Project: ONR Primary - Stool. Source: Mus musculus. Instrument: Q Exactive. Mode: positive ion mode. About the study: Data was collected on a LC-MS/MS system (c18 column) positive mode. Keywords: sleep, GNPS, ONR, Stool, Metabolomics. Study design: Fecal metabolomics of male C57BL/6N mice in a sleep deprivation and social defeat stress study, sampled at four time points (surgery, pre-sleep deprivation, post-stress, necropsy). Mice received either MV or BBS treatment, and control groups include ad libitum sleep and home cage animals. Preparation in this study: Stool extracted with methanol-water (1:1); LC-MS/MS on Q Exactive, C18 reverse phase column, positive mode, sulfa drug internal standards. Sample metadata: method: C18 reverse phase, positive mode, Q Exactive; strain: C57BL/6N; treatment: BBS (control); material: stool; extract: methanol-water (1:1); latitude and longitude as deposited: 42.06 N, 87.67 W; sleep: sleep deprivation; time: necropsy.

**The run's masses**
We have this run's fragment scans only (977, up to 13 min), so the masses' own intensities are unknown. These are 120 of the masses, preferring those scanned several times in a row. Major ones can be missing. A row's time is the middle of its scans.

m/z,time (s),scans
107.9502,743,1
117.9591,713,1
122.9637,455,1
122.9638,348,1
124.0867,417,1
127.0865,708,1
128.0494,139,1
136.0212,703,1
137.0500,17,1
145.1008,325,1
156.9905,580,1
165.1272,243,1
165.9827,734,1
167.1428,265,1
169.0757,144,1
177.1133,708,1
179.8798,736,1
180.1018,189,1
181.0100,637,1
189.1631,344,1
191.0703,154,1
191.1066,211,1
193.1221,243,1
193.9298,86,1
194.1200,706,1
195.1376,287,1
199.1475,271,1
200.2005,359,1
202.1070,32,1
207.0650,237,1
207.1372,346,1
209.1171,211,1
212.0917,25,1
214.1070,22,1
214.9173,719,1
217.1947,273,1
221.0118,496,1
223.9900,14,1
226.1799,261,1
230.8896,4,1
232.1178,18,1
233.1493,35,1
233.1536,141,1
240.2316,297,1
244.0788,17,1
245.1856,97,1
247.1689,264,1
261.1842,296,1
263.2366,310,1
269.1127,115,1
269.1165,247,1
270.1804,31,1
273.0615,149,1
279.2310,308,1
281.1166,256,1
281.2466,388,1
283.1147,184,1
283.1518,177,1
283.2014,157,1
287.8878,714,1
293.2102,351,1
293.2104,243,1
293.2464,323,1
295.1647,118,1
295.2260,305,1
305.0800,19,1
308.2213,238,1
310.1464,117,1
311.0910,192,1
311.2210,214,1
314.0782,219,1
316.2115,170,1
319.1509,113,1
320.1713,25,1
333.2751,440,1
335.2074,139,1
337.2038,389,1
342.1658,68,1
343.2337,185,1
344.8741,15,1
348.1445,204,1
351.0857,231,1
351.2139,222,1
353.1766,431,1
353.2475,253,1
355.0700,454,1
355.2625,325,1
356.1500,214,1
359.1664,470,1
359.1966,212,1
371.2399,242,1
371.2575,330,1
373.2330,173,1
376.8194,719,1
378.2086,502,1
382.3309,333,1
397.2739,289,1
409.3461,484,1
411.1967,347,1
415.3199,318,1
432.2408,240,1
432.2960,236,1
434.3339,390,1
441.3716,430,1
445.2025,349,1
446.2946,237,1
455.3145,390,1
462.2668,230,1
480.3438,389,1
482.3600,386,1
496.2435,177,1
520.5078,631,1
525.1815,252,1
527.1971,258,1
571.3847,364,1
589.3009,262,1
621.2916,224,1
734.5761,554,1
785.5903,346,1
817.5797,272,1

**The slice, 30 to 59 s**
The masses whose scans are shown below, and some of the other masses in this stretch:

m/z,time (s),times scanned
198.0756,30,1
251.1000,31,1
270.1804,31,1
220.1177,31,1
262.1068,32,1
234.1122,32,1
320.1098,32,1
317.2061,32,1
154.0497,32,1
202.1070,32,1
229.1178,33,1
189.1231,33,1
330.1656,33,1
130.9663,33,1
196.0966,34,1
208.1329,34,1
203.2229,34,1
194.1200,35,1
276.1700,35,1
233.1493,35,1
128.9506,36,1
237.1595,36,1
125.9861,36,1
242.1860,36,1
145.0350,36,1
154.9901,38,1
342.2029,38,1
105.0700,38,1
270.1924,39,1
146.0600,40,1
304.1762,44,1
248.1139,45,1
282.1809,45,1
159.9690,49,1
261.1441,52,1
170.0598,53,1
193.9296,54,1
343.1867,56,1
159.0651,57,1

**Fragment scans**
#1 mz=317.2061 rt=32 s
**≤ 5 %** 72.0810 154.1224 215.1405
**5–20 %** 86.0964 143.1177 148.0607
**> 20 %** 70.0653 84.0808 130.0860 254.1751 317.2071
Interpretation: C15H29N2O5+; most likely C15H28N2O5 as [M+H]+. No structure assigned. Estimated probability 0.87. Likely class: Carboxylic acids and derivatives.
Assigned peaks: m/z 70.0653 C4H8N+ | m/z 72.0810 C4H10N+ | m/z 84.0808 C5H10N+ | m/z 86.0964 C5H12N+ | m/z 130.0860 C6H12NO2+ (loss of C9H17NO3) | m/z 143.1177 C7H15N2O+ (loss of C8H14O4) | m/z 148.0607 C5H10NO4+ (loss of C10H19NO) | m/z 154.1224 C9H16NO+ (loss of C6H13NO4) | m/z 254.1751 C14H24NO3+ (loss of CH5NO2) | m/z 317.2071 C15H29N2O5+ precursor

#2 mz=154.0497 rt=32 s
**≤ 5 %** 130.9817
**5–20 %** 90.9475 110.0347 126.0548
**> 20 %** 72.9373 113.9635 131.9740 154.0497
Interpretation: Reads as inorganic or metal-containing ion. Estimated probability 0.80.

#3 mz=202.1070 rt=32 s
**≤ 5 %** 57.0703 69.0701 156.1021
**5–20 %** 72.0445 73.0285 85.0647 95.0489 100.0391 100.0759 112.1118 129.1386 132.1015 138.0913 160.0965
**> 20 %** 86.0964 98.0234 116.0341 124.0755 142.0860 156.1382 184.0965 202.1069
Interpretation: [M+H-H2O]+ of C9H17NO5, probably pantothenic acid, CC(C)(CO)C(O)C(=O)NCCC(=O)O. Estimated probability 0.83. Likely class: Organooxygen compounds.
Assigned peaks: m/z 57.0703 C4H9+ (loss of C5H7NO4) | m/z 69.0701 C5H9+ (loss of C4H7NO4) | m/z 72.0445 C3H6NO+ (loss of C6H10O3) | m/z 73.0285 C3H5O2+ (loss of C6H11NO2) | m/z 85.0647 C5H9O+ (loss of C4H7NO3) | m/z 86.0964 C5H12N+ (loss of C4H4O4) | m/z 95.0489 C6H7O+ (loss of C3H9NO3) | m/z 98.0234 C4H4NO2+ (loss of C5H12O2) | m/z 100.0391 C4H6NO2+ (loss of C5H10O2) | m/z 100.0759 C5H10NO+ (loss of C4H6O3) | m/z 112.1118 C7H14N+ (loss of C2H2O4) | m/z 116.0341 C4H6NO3+ from *C(=O)NCCC(=O)O | m/z 124.0755 C7H10NO+ (loss of C2H6O3) | m/z 132.1015 C6H14NO2+ (loss of C3H2O2) | m/z 138.0913 C8H12NO+ (loss of CH2O2 + H2O) | m/z 142.0860 C7H12NO2+ (loss of C2H4O2) | m/z 156.1021 C8H14NO2+ (loss of CH2O2) | m/z 160.0965 C7H14NO3+ (loss of C2H2O) | m/z 184.0965 C9H14NO3+ (loss of H2O) | m/z 202.1069 C9H16NO4+ precursor
Structure candidates for C9H17NO5 [M+H-H2O]+, most likely first: pantothenic acid, CC(C)(CO)C(O)C(=O)NCCC(=O)O: 83% | not listed: 17%

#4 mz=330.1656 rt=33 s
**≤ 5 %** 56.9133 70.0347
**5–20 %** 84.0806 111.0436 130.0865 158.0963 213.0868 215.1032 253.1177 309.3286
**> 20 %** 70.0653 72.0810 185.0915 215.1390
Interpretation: [M+H]+ of C14H23N3O6; a weak lead is Asp-Pro-Val, CC(C)C(NC(=O)C1CCCN1C(=O)C(N)CC(=O)O)C(=O)O or something close to it. Estimated probability 0.65. Likely class: Carboxylic acids and derivatives.
Assigned peaks: m/z 70.0653 C4H8N+ | m/z 72.0810 C4H10N+ | m/z 84.0806 C5H10N+ | m/z 111.0436 C6H7O2+ | m/z 130.0865 C6H12NO2+ | m/z 158.0963 C11H12N+ | m/z 185.0915 C8H13N2O3+ (loss of C6H11NO3) | m/z 213.0868 C9H13N2O4+ (loss of C5H11NO2) | m/z 215.1032 C9H15N2O4+ (loss of C5H9NO2) | m/z 215.1390 C10H19N2O3+ (loss of C4H5NO3) | m/z 253.1177 C12H17N2O4+ (loss of C2H7NO2)

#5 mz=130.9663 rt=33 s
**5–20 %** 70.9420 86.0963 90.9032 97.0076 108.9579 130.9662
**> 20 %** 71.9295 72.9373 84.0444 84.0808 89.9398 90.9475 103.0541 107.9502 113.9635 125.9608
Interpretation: Reads as iron adduct ion (FeC2H5NO2+). Estimated probability 0.97.

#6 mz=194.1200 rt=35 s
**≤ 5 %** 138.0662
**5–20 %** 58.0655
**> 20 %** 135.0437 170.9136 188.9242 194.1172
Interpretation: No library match. Formula: undetermined. Fragments with one fitting formula: 58.0655 C3H8N+.

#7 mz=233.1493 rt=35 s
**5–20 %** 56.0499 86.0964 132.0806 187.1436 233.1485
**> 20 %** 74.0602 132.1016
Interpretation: C10H21N2O4+; most likely C10H20N2O4 as [M+H]+. No structure assigned. Estimated probability 0.99. Likely class: Carboxylic acids and derivatives.
Assigned peaks: m/z 56.0499 C3H6N+ (loss of C7H15NO4) | m/z 74.0602 C3H8NO+ (loss of C7H13NO3) | m/z 86.0964 C5H12N+ (loss of C5H9NO4) | m/z 132.0806 C9H10N+ | m/z 132.1016 C6H14NO2+ (loss of C4H7NO2) | m/z 187.1436 C9H19N2O2+ (loss of CH2O2) | m/z 233.1485 C10H21N2O4+ precursor

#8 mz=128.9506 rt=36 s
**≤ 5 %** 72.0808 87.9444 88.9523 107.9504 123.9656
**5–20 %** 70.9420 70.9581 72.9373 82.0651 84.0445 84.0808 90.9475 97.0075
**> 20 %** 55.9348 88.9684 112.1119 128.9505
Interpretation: Reads as inorganic or metal-containing ion. Estimated probability 0.80.

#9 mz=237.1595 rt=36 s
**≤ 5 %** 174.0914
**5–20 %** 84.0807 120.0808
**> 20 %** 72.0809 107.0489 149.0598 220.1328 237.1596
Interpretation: [M+H]+ of C13H20N2O2; best candidate, uncertain: N-(4-aminobutyl)-3-(4-hydroxyphenyl)propanimidic acid, NCCCCNC(=O)CCc1ccc(O)cc1. Estimated probability 0.62.
Assigned peaks: m/z 72.0809 C4H10N+ (loss of C9H11NO2) | m/z 84.0807 C5H10N+ (loss of C8H11NO2) | m/z 107.0489 C7H7O+ (loss of C6H14N2O) | m/z 120.0808 C8H10N+ (loss of C5H11NO2) | m/z 149.0598 C9H9O2+ (loss of C4H12N2) | m/z 174.0914 C11H12NO+ | m/z 220.1328 C13H18NO2+ (loss of NH3) | m/z 237.1596 C13H21N2O2+ precursor
Structure candidates for C13H20N2O2 [M+H]+, most likely first: N-(4-aminobutyl)-3-(4-hydroxyphenyl)propanimidic acid, NCCCCNC(=O)CCc1ccc(O)cc1: 62% | N-(4-aminobutyl)-3-(2-hydroxyphenyl)propanamide, NCCCCNC(=O)CCc1ccccc1O: 4% | not listed: 34%

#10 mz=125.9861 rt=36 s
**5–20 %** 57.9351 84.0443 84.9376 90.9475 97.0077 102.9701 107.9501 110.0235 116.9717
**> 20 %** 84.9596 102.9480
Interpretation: Reads as inorganic or metal-containing ion. Estimated probability 0.80.

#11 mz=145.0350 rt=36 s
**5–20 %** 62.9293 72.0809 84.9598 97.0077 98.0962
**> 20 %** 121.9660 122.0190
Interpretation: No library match. Formula: undetermined.

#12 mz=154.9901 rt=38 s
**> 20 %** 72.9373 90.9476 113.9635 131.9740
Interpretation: Reads as inorganic or metal-containing ion. Estimated probability 0.80.

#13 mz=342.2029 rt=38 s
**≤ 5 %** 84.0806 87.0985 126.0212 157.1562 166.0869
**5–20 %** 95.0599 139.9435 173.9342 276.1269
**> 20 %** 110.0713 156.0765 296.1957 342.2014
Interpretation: C16H28N3O5+; most likely C16H27N3O5 as [M+H]+. No structure assigned. Estimated probability 0.85. Likely class: Carboxylic acids and derivatives.
Assigned peaks: m/z 84.0806 C5H10N+ | m/z 95.0599 C5H7N2+ | m/z 110.0713 C5H8N3+ | m/z 156.0765 C6H10N3O2+ (loss of C10H18O3) | m/z 166.0869 C9H12NO2+ (loss of C7H16N2O3) | m/z 296.1957 C15H26N3O3+ (loss of CH2O2) | m/z 342.2014 C16H28N3O5+ precursor
Structure candidates for C16H27N3O5 [M+H]+, most likely first: O=C(CC(O)CCCCCCCO)NC(Cc1cnc[nH]1)C(=O)O (in silico): 16% | not listed: 84%

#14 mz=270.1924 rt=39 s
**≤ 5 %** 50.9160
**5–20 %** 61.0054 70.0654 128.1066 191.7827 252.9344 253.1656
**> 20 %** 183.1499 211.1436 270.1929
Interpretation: C12H24N5O2+; most likely C12H23N5O2 as [M+H]+. No structure assigned. A better scan would help confirm this. Estimated probability 0.70.
Assigned peaks: m/z 70.0654 C4H8N+ | m/z 128.1066 C7H14NO+ (loss of C5H10N4O) | m/z 183.1499 C10H19N2O+ (loss of C2H5N3O) | m/z 211.1436 C11H19N2O2+ (loss of CH5N3) | m/z 253.1656 C12H21N4O2+ (loss of NH3) | m/z 270.1929 C12H24N5O2+ precursor
Structure candidates for C12H23N5O2 [M+H]+, most likely first: cyclo(L-Leu-Arg), CC(C)CC1NC(=O)C(CCCNC(=N)N)NC1=O: 21% | CCC(C)C1NC(=O)C(CCCNC(=N)N)NC1=O (in silico): 3% | not listed: 76%

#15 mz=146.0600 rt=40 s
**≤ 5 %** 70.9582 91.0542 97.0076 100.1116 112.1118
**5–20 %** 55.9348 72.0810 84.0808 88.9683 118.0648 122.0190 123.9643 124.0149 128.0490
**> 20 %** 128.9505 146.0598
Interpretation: Best ion formula, uncertain: C9H8NO+.

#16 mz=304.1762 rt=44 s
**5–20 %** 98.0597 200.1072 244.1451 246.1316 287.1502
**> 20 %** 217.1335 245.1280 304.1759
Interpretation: [M+H]+ of C15H21N5O2; probably N=C(N)NCCCC1NC(=O)C(Cc2ccccc2)NC1=O or a near isomer. Estimated probability 0.75.
Assigned peaks: m/z 98.0597 C5H8NO+ | m/z 200.1072 C13H14NO+ (loss of C2H8N4O) | m/z 217.1335 C13H17N2O+ (loss of C2H5N3O) | m/z 244.1451 C14H18N3O+ (loss of CH4N2O) | m/z 245.1280 C14H17N2O2+ (loss of CH5N3) | m/z 287.1502 C15H19N4O2+ (loss of NH3) | m/z 304.1759 C15H22N5O2+ precursor

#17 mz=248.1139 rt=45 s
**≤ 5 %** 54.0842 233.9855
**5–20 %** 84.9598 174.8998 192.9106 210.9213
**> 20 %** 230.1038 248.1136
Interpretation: Best ion formula, uncertain: C11H14N5O2+. A better scan would help confirm this.

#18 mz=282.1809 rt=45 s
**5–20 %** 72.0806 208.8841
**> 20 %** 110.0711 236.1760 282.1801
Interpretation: [M+H]+ of C14H23N3O3; probably 3-(1H-imidazol-5-yl)-2-(octanoylamino)propanoic acid, CCCCCCCC(=O)NC(Cc1cnc[nH]1)C(=O)O or a near isomer. Estimated probability 0.78. Likely class: Carboxylic acids and derivatives.
Assigned peaks: m/z 72.0806 C4H10N+ | m/z 110.0711 C5H8N3+ (loss of C9H16O3) | m/z 236.1760 C13H22N3O+ (loss of CH2O2) | m/z 282.1801 C14H24N3O3+ precursor
Structure candidates for C14H23N3O3 [M+H]+, most likely first: 3-(1H-imidazol-5-yl)-2-(octanoylamino)propanoic acid, CCCCCCCC(=O)NC(Cc1cnc[nH]1)C(=O)O: 46% | 2-(2-ethylhexanoylamino)-3-(1H-imidazol-5-yl)propanoic acid, CCCCC(CC)C(=O)NC(Cc1cnc[nH]1)C(=O)O: 10% | CCCC(CCC)C(=O)NC(Cc1cnc[nH]1)C(=O)O: 6% | CCC(CC)CCC(=O)NC(Cc1cnc[nH]1)C(=O)O (in silico): 3% | not listed: 35%

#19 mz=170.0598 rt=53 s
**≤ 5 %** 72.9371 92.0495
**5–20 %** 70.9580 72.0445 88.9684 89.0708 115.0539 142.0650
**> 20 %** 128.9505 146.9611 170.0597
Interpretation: Ion formula C11H8NO+; adduct and structure open. Possibly formed in the source. Much of the strong signal is not assigned to this ion.

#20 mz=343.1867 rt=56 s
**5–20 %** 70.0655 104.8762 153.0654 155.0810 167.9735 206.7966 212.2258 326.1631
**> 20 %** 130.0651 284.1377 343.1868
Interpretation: [M+H]+ of C17H22N6O2; a weak lead is NC(N)=NCCCC1NC(=O)C(Cc2c[nH]c3ccccc23)NC1=O or something close to it. Estimated probability 0.54. Likely class: Indoles and derivatives.
Assigned peaks: m/z 70.0655 C4H8N+ | m/z 130.0651 C9H8N+ | m/z 153.0654 C7H9N2O2+ (loss of C10H14N4) | m/z 155.0810 C7H11N2O2+ (loss of C10H12N4) | m/z 284.1377 C14H16N6O+• | m/z 343.1868 C17H23N6O2+ precursor

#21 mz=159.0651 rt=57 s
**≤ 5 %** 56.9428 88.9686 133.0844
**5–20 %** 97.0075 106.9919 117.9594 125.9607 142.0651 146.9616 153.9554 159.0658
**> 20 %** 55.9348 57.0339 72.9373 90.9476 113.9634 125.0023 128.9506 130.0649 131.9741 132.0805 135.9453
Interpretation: Best ion formula, uncertain: C7H11O4+. Much of the strong signal is not assigned to this ion.

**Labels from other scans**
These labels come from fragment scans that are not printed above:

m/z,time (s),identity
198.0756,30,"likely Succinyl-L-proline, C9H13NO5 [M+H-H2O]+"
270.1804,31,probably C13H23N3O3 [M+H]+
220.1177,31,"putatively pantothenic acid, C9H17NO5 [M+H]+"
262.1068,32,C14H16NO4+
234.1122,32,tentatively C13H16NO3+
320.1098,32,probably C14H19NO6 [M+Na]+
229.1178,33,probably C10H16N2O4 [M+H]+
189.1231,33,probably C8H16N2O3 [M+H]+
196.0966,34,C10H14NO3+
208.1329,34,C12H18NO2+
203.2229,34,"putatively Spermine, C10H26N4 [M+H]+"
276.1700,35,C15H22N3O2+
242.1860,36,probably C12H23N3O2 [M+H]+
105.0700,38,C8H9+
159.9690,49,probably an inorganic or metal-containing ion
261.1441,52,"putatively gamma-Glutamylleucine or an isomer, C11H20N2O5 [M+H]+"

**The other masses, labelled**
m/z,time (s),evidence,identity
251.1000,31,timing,probably [M+Na]+ of the molecule that gives 229.1178 (C10H16N2O4)
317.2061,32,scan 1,probably C15H28N2O5 [M+H]+
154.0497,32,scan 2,probably an inorganic or metal-containing ion
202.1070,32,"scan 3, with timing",probably [M+H-H2O]+ of the molecule that gives 220.1177 (putatively pantothenic acid)
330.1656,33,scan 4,"tentatively Asp-Pro-Val or an isomer, C14H23N3O6 [M+H]+"
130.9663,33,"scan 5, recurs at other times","probably an iron adduct ion (perhaps background, or a peak's tail)"
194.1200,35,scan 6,no label
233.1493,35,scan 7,probably C10H20N2O4 [M+H]+
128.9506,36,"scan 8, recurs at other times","probably an inorganic or metal-containing ion (perhaps background, or a peak's tail)"
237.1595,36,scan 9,"tentatively N-(4-aminobutyl)-3-(4-hydroxyphenyl)propanimidic acid, C13H20N2O2 [M+H]+"
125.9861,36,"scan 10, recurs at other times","probably an inorganic or metal-containing ion (perhaps background, or a peak's tail)"
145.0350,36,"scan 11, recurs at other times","no label (perhaps background, or a peak's tail)"
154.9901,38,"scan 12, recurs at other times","probably an inorganic or metal-containing ion (perhaps background, or a peak's tail)"
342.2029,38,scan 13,probably C16H27N3O5 [M+H]+
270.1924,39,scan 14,probably C12H23N5O2 [M+H]+
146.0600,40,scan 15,tentatively C9H8NO+
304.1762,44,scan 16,"likely N=C(N)NCCCC1NC(=O)C(Cc2ccccc2)NC1=O or an isomer, C15H21N5O2 [M+H]+"
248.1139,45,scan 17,tentatively C11H14N5O2+
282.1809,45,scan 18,"likely 3-(1H-imidazol-5-yl)-2-(octanoylamino)propanoic acid or an isomer, C14H23N3O3 [M+H]+"
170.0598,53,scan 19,probably C11H8NO+ (the spectrum may be mixed)
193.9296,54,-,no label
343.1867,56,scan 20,"tentatively NC(N)=NCCCC1NC(=O)C(Cc2c[nH]c3ccccc23)NC1=O or an isomer, C17H22N6O2 [M+H]+"
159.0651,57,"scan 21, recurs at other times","tentatively C7H11O4+ (the spectrum may be mixed) (perhaps background, or a peak's tail)"

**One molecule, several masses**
- At 31 s, 2 masses probably come from one molecule, putatively pantothenic acid (C9H17NO5): 220.1177 [M+H]+ and 202.1070 [M+H-H2O]+.
- At 33 s, 2 masses probably come from one molecule, C10H16N2O4: 229.1178 [M+H]+ and 251.1000 [M+Na]+.